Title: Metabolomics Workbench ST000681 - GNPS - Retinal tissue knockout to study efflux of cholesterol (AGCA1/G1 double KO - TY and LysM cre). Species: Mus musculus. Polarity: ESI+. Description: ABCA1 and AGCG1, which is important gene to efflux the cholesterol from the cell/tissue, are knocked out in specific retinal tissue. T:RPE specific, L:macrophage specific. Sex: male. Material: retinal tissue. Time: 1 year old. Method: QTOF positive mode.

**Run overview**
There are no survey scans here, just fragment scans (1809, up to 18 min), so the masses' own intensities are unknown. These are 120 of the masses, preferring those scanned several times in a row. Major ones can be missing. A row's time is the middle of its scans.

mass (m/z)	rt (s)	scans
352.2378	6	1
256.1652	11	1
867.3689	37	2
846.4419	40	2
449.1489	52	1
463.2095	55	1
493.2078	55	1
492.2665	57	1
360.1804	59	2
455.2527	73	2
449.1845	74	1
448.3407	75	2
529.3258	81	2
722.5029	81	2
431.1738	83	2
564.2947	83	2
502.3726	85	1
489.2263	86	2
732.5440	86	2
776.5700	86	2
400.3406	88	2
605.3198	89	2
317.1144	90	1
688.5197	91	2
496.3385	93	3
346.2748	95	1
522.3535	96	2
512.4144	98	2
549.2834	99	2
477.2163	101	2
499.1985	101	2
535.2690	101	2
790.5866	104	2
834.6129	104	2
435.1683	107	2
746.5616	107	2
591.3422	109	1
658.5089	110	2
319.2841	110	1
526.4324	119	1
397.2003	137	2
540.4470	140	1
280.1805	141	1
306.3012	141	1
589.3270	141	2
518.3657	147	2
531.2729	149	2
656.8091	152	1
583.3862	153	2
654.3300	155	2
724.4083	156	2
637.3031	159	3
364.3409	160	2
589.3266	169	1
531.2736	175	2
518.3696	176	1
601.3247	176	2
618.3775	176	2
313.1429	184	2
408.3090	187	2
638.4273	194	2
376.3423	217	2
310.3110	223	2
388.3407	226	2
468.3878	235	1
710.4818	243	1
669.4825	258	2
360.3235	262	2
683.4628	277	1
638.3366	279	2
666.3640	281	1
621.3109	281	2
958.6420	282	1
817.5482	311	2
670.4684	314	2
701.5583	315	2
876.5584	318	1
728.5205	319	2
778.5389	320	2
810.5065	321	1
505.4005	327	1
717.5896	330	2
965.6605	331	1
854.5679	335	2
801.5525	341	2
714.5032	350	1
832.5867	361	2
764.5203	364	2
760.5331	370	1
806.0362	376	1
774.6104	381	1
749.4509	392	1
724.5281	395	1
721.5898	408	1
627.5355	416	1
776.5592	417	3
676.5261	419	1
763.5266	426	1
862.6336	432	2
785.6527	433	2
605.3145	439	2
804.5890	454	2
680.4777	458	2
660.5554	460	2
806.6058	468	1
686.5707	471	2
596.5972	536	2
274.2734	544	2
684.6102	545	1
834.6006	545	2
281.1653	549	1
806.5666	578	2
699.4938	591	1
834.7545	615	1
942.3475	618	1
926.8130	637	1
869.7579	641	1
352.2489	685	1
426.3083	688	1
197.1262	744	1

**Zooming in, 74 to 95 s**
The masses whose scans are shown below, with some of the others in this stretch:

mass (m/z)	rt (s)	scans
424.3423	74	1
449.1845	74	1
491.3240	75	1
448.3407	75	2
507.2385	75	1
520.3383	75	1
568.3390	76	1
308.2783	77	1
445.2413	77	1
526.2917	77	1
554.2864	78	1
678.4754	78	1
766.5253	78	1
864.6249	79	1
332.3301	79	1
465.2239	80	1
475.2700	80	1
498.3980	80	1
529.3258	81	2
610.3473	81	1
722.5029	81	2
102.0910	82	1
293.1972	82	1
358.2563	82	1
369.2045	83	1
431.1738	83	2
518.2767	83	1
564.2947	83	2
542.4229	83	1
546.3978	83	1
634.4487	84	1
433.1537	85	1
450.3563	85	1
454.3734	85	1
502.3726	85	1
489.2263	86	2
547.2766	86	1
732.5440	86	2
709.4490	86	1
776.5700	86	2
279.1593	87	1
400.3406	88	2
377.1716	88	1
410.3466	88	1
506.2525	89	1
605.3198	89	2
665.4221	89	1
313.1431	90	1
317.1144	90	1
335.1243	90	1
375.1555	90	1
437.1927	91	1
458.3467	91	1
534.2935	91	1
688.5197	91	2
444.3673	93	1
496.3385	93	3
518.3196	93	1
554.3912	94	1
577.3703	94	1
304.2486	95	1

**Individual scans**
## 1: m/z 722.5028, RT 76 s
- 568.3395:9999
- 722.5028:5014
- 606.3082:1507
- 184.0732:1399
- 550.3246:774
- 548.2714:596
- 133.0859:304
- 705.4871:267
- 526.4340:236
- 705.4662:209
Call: The ion is C37H72NO12+. A better scan would help confirm this. Some main peaks are unassigned, so the spectrum may be mixed.

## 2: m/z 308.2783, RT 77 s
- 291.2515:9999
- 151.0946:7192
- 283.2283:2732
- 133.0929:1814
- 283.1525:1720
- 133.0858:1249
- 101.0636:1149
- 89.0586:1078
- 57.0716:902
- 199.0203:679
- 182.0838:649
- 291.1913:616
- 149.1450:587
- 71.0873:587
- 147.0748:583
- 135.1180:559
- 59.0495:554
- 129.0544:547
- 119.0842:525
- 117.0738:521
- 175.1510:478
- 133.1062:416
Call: Mass differences fit NH3 to 291.2515. By mass alone: 59.0495 C3H7O+.

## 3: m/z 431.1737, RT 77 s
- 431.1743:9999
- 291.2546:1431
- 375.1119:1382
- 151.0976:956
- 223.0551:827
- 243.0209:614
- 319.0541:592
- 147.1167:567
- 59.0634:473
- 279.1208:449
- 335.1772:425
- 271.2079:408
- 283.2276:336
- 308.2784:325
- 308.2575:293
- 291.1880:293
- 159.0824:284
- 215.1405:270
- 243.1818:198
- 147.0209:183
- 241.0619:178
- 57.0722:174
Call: Mass differences fit C4H8 to 375.1119. By mass alone: 147.1167 C11H15+.

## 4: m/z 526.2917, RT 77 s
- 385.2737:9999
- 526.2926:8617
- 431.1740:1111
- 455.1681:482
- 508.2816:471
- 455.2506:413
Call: LPE 22:6, C27H44NO7P, [M+H]+; lysophosphatidylethanolamine by its class-specific fragments.
Peak formulas, by exact mass:
- m/z 385.2737 C25H37O3+ loss of C2H8NO4P
- m/z 508.2816 C27H43NO6P+ loss of H2O
- m/z 526.2926 C27H45NO7P+ (precursor)

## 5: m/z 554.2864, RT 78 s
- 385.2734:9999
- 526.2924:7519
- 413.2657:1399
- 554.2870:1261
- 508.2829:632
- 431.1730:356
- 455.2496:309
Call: Mass differences fit CO to 526.2924, C2H8NO4P to 413.2657. Tentative formulas, best first: C26H46NNaO8P+ 0.49.

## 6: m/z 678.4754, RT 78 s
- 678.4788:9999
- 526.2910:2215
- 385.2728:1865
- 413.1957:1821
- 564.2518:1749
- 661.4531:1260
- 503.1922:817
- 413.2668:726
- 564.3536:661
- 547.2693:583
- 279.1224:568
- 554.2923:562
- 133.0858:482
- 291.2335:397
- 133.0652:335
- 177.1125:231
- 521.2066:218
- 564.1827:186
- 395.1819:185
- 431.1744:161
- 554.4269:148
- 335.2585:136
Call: Ion formula probably C35H68NO11+. A better scan would help confirm this.

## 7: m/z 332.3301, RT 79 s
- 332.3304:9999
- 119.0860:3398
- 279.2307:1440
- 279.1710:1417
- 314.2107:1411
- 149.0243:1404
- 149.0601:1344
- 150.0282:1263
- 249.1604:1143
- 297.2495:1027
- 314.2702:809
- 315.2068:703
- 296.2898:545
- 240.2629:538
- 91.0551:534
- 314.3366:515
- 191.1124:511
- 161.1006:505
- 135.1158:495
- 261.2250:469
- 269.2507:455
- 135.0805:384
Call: Ion formula probably C23H42N+. A better scan would help confirm this.

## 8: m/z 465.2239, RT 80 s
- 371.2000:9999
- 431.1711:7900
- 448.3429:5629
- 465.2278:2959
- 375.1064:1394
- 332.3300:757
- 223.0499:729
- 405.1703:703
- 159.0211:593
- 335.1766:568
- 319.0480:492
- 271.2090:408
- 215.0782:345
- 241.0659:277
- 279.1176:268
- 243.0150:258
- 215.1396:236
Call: Ion formula probably C26H34NaO6+. Another ion of the same compound would help confirm this. Some main peaks are unassigned, so the spectrum may be mixed.

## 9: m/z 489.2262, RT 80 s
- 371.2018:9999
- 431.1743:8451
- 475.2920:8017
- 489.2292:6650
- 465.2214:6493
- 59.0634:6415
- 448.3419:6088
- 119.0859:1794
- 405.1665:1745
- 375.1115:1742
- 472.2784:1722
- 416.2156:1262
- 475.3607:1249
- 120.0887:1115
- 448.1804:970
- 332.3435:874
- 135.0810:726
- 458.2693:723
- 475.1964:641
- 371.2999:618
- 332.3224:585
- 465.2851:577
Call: By mass alone: 135.0810 C9H11O+, 119.0859 C9H11+.

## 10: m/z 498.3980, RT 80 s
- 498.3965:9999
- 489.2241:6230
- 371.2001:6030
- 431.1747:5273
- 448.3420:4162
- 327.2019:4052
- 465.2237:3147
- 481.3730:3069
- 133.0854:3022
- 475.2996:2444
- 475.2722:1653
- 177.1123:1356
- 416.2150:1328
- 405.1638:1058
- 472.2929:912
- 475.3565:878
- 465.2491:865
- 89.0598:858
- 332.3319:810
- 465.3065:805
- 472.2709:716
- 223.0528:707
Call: Mass differences fit NH3 to 481.3730. By mass alone: 89.0598 C4H9O2+.

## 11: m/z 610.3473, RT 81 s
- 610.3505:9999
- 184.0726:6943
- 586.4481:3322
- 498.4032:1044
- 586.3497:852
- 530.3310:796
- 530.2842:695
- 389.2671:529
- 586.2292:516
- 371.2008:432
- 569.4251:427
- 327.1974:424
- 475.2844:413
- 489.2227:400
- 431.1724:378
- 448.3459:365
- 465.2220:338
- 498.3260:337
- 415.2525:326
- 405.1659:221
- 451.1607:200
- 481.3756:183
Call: PC 24:6, C32H52NO8P, [M+H]+; phosphatidylcholine by its class-specific fragments. Sum composition; the individual chains are not resolved.
Peak formulas, by exact mass:
- m/z 184.0726 C5H15NO4P+
- m/z 327.1974 C21H27O3+
- m/z 371.2008 C19H32O5P+
- m/z 389.2671 C24H37O4+
- m/z 610.3505 C32H53NO8P+ (precursor)

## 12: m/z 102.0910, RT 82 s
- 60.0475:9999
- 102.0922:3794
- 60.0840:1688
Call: Ion formula probably C5H12NO+. Some main peaks are unassigned, so the spectrum may be mixed.

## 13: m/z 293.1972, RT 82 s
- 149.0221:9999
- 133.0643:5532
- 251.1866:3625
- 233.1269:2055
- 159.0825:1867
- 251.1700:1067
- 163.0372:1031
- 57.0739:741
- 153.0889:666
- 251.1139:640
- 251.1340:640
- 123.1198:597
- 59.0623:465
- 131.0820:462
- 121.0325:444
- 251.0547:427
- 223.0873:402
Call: Mass differences fit C2H2O to 251.1866. Tentative formulas, best first: C15H25N4O2+ 0.14.

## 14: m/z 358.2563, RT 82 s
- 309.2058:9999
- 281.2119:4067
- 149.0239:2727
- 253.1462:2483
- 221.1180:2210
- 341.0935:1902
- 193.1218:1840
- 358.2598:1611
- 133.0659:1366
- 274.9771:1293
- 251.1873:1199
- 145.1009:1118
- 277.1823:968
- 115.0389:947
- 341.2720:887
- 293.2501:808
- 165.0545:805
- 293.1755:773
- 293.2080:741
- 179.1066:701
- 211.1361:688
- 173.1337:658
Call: Ion formula probably C19H36NO5+.
Peak formulas, by exact mass:
- m/z 115.0389 C5H7O3+
- m/z 133.0659 C9H9O+
- m/z 145.1009 C11H13+
- m/z 149.0239 C8H5O3+
- m/z 165.0545 C9H9O3+
- m/z 173.1337 C13H17+
- m/z 179.1066 C11H15O2+
- m/z 193.1218 C12H17O2+
- m/z 251.1873 C12H27O5+ loss of C7H9N
- m/z 281.2119 C17H29O3+ loss of C2H7NO2
- m/z 309.2058 C18H29O4+
- m/z 358.2598 C19H36NO5+ (precursor)

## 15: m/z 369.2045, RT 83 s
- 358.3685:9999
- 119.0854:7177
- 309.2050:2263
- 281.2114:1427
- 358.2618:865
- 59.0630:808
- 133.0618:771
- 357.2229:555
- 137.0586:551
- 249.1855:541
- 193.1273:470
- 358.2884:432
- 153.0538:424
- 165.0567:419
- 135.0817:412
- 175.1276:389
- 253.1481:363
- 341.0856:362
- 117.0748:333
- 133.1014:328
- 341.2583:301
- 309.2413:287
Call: Ion formula probably C23H29O4+. A better scan would help confirm this.

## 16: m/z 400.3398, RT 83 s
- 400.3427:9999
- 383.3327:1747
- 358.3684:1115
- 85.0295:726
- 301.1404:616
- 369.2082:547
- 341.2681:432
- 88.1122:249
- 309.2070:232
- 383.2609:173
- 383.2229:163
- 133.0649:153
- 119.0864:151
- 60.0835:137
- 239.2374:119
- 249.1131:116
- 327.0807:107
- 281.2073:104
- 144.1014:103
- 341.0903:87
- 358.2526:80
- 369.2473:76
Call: Level 3: CAR 16:0 | C23H45NO4 | [M+H]+.
Peak formulas, by exact mass:
- m/z 85.0295 C4H5O2+
- m/z 88.1122 C5H14N+
- m/z 119.0864 C9H11+
- m/z 133.0649 C9H9O+
- m/z 144.1014 C7H14NO2+
- m/z 239.2374 C16H31O+ loss of C7H15NO3
- m/z 341.2681 C20H37O4+ loss of C3H9N
- m/z 400.3427 C23H46NO4+ (precursor)

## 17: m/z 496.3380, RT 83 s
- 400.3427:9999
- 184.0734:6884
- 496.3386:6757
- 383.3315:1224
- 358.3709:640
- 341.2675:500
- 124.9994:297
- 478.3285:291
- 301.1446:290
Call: The ion is C24H51NO7P+. Class: Glycerophospholipids.
Peak formulas, by exact mass:
- m/z 184.0734 C5H15NO4P+
- m/z 341.2675 C20H37O4+
- m/z 400.3427 C23H46NO4+ loss of CH5O3P
- m/z 496.3386 C24H51NO7P+ (precursor)

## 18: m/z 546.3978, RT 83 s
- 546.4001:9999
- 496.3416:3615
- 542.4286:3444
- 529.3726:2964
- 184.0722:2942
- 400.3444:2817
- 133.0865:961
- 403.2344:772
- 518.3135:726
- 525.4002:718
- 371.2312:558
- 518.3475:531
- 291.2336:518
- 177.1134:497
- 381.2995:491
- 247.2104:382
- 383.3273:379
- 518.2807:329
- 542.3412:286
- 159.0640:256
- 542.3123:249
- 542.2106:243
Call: Mass differences fit NH3 to 529.3726. By mass alone: 133.0865 C6H13O3+.

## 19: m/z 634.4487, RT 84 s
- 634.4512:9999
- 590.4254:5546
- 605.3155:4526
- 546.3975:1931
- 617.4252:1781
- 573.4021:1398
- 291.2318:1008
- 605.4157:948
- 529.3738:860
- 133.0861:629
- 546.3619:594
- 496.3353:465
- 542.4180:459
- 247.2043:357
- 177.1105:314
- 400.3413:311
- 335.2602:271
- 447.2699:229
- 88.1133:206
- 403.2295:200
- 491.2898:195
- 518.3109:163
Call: Ion formula probably C33H64NO10+. A better scan would help confirm this.
Peak formulas, by exact mass:
- m/z 133.0861 C6H13O3+
- m/z 291.2318 C19H31O2+
- m/z 335.2602 C21H35O3+
- m/z 400.3413 C23H46NO4+
- m/z 529.3738 C29H53O8+ loss of C4H11NO2
- m/z 546.3619 C28H52NO9+ loss of C5H12O
- m/z 573.4021 C31H57O9+ loss of C2H7NO
- m/z 590.4254 C31H60NO9+ loss of C2H4O
- m/z 617.4252 C33H61O10+ loss of NH3
- m/z 634.4512 C33H64NO10+ (precursor)

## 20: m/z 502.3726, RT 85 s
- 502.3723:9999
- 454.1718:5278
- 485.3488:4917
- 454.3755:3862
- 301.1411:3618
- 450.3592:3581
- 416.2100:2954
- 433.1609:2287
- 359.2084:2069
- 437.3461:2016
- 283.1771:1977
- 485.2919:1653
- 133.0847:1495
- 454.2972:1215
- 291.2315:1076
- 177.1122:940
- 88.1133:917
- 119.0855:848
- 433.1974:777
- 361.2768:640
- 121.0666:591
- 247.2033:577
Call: Mass differences fit NH3 to 485.3488. By mass alone: 119.0855 C9H11+.

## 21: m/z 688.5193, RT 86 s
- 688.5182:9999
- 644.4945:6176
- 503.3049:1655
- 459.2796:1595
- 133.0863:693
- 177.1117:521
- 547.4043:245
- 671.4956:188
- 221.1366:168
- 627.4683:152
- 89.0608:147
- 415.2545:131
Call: Ion formula probably C34H74NO12+. A better scan would help confirm this.

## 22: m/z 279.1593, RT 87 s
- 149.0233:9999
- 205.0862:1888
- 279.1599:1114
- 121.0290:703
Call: Tentatively Dibutyl phthalate, CCCCOC(=O)c1ccccc1C(=O)OCCCC or a related isomer (C16H22O4, [M+H]+). Class: Benzene and substituted derivatives.
Peak formulas, by exact mass:
- m/z 121.0290 C7H5O2+ loss of C9H18O2
- m/z 149.0233 C8H5O3+ loss of C8H18O
- m/z 205.0862 C12H13O3+ loss of C4H10O
- m/z 279.1599 C16H23O4+ (precursor)
Possible structures for C16H22O4 [M+H]+ (probability):
- Dibutyl phthalate, CCCCOC(=O)c1ccccc1C(=O)OCCCC, p=41%
- Butyl isobutyl phthalate, CCCCOC(=O)c1ccccc1C(=O)OCC(C)C, p=9%
- Octyl hydrogen phthalate, CCCCCCCCOC(=O)c1ccccc1C(=O)O, p=9%
- Diisobutyl phthalate, CC(C)COC(=O)c1ccccc1C(=O)OCC(C)C, p=8%
- something else, p=33%

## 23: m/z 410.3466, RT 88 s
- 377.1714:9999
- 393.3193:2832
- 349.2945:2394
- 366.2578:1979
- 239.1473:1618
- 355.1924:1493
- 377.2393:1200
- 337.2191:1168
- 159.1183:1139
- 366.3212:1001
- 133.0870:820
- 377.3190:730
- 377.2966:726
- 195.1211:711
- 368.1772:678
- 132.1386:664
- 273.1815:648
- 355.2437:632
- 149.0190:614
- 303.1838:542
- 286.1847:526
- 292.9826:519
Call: Ion formula probably C21H48NO6+. A better scan would help confirm this. Some main peaks are unassigned, so the spectrum may be mixed.

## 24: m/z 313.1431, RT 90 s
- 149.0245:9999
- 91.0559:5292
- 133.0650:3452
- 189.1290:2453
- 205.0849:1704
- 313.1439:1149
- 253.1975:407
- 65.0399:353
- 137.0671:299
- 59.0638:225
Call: Tentatively Benzyl butyl phthalate, CCCCOC(=O)c1ccccc1C(=O)OCc1ccccc1 or a related isomer (C19H20O4, [M+H]+). A better scan would help confirm this.
Peak formulas, by exact mass:
- m/z 133.0650 C9H9O+ loss of C10H12O3
- m/z 149.0245 C8H5O3+ loss of C11H16O
- m/z 313.1439 C19H21O4+ (precursor)
Possible structures for C19H20O4 [M+H]+ (probability):
- Benzyl butyl phthalate, CCCCOC(=O)c1ccccc1C(=O)OCc1ccccc1, p=42%
- something else, p=58%

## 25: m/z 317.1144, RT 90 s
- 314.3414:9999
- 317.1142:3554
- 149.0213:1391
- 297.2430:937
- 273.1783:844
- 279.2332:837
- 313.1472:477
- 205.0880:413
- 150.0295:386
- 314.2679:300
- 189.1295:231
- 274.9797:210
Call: Ion formula probably C16H22KO4+. A better scan would help confirm this. Some main peaks are unassigned, so the spectrum may be mixed.

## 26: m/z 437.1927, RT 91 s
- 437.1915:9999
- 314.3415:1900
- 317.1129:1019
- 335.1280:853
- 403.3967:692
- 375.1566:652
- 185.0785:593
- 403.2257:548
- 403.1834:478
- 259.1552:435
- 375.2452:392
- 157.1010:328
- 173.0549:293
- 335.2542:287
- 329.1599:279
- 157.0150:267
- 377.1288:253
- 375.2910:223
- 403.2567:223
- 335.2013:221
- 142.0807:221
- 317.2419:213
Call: Ion formula probably C24H30NaO6+.

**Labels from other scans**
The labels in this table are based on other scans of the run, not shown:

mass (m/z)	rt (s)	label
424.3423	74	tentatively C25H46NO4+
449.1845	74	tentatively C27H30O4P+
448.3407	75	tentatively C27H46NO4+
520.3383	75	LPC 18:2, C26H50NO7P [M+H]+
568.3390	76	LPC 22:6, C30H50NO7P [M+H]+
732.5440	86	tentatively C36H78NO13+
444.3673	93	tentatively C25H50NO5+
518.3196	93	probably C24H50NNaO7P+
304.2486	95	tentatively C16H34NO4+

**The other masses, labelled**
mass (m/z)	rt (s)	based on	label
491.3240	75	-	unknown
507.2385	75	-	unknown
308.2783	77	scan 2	unknown
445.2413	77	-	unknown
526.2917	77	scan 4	LPE 22:6, C27H44NO7P [M+H]+
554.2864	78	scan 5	unknown
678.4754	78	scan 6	tentatively C35H68NO11+, in a PEG-type series, so probably a contaminant
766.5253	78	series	probably an ethoxylated polymer, one of a series 44.026 Da apart in neutral mass
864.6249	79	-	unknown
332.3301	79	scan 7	tentatively C23H42N+
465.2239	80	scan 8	tentatively C26H34NaO6+ (the spectrum may be mixed)
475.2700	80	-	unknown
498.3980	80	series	probably an ethoxylated polymer, one of a series 44.026 Da apart in neutral mass
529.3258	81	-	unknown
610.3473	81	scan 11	PC 24:6, C32H52NO8P [M+H]+
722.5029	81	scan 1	probably C37H72NO12+ (the spectrum may be mixed), in a PEG-type series, so probably a contaminant
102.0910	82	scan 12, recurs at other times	tentatively C5H12NO+ (the spectrum may be mixed) (perhaps background, or a peak's tail)
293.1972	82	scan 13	unknown
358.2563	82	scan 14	tentatively C19H36NO5+
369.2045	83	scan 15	tentatively C23H29O4+
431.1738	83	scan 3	unknown
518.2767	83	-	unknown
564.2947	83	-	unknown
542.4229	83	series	probably an ethoxylated polymer, one of a series 44.026 Da apart in neutral mass
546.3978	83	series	probably an ethoxylated polymer, one of a series 44.026 Da apart in neutral mass
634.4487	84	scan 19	tentatively C33H64NO10+, in a PEG-type series, so probably a contaminant
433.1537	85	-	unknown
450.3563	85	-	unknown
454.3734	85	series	probably an ethoxylated polymer, one of a series 44.026 Da apart in neutral mass
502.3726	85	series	probably an ethoxylated polymer, one of a series 44.026 Da apart in neutral mass
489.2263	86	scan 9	unknown
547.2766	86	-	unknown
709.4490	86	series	probably an ethoxylated polymer, one of a series 44.026 Da apart in neutral mass
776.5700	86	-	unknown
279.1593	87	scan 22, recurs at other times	tentatively Dibutyl phthalate or an isomer, C16H22O4 [M+H]+, usually a lab contaminant (perhaps background, or a peak's tail)
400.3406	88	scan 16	CAR 16:0, C23H45NO4 [M+H]+
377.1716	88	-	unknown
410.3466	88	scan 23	tentatively C21H48NO6+ (the spectrum may be mixed), in a PEG-type series, so probably a contaminant
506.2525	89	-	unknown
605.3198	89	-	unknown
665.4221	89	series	probably an ethoxylated polymer, one of a series 44.026 Da apart in neutral mass
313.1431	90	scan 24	tentatively Benzyl butyl phthalate or an isomer, C19H20O4 [M+H]+, usually a lab contaminant
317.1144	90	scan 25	tentatively C16H22KO4+ (the spectrum may be mixed)
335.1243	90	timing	probably [M+Na]+ of the molecule that gives 313.1431 (tentatively Benzyl butyl phthalate or an isomer), usually a lab contaminant
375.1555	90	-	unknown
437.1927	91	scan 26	tentatively C24H30NaO6+
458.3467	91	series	probably an ethoxylated polymer, one of a series 44.026 Da apart in neutral mass
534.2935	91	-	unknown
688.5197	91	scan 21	tentatively C34H74NO12+
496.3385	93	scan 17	C24H51NO7P+
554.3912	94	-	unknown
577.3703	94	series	probably an ethoxylated polymer, one of a series 44.026 Da apart in neutral mass

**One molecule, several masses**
- At 90 s, 2 masses probably come from one molecule, tentatively Benzyl butyl phthalate or an isomer (C19H20O4), usually a lab contaminant: 313.1431 [M+H]+ and 335.1243 [M+Na]+.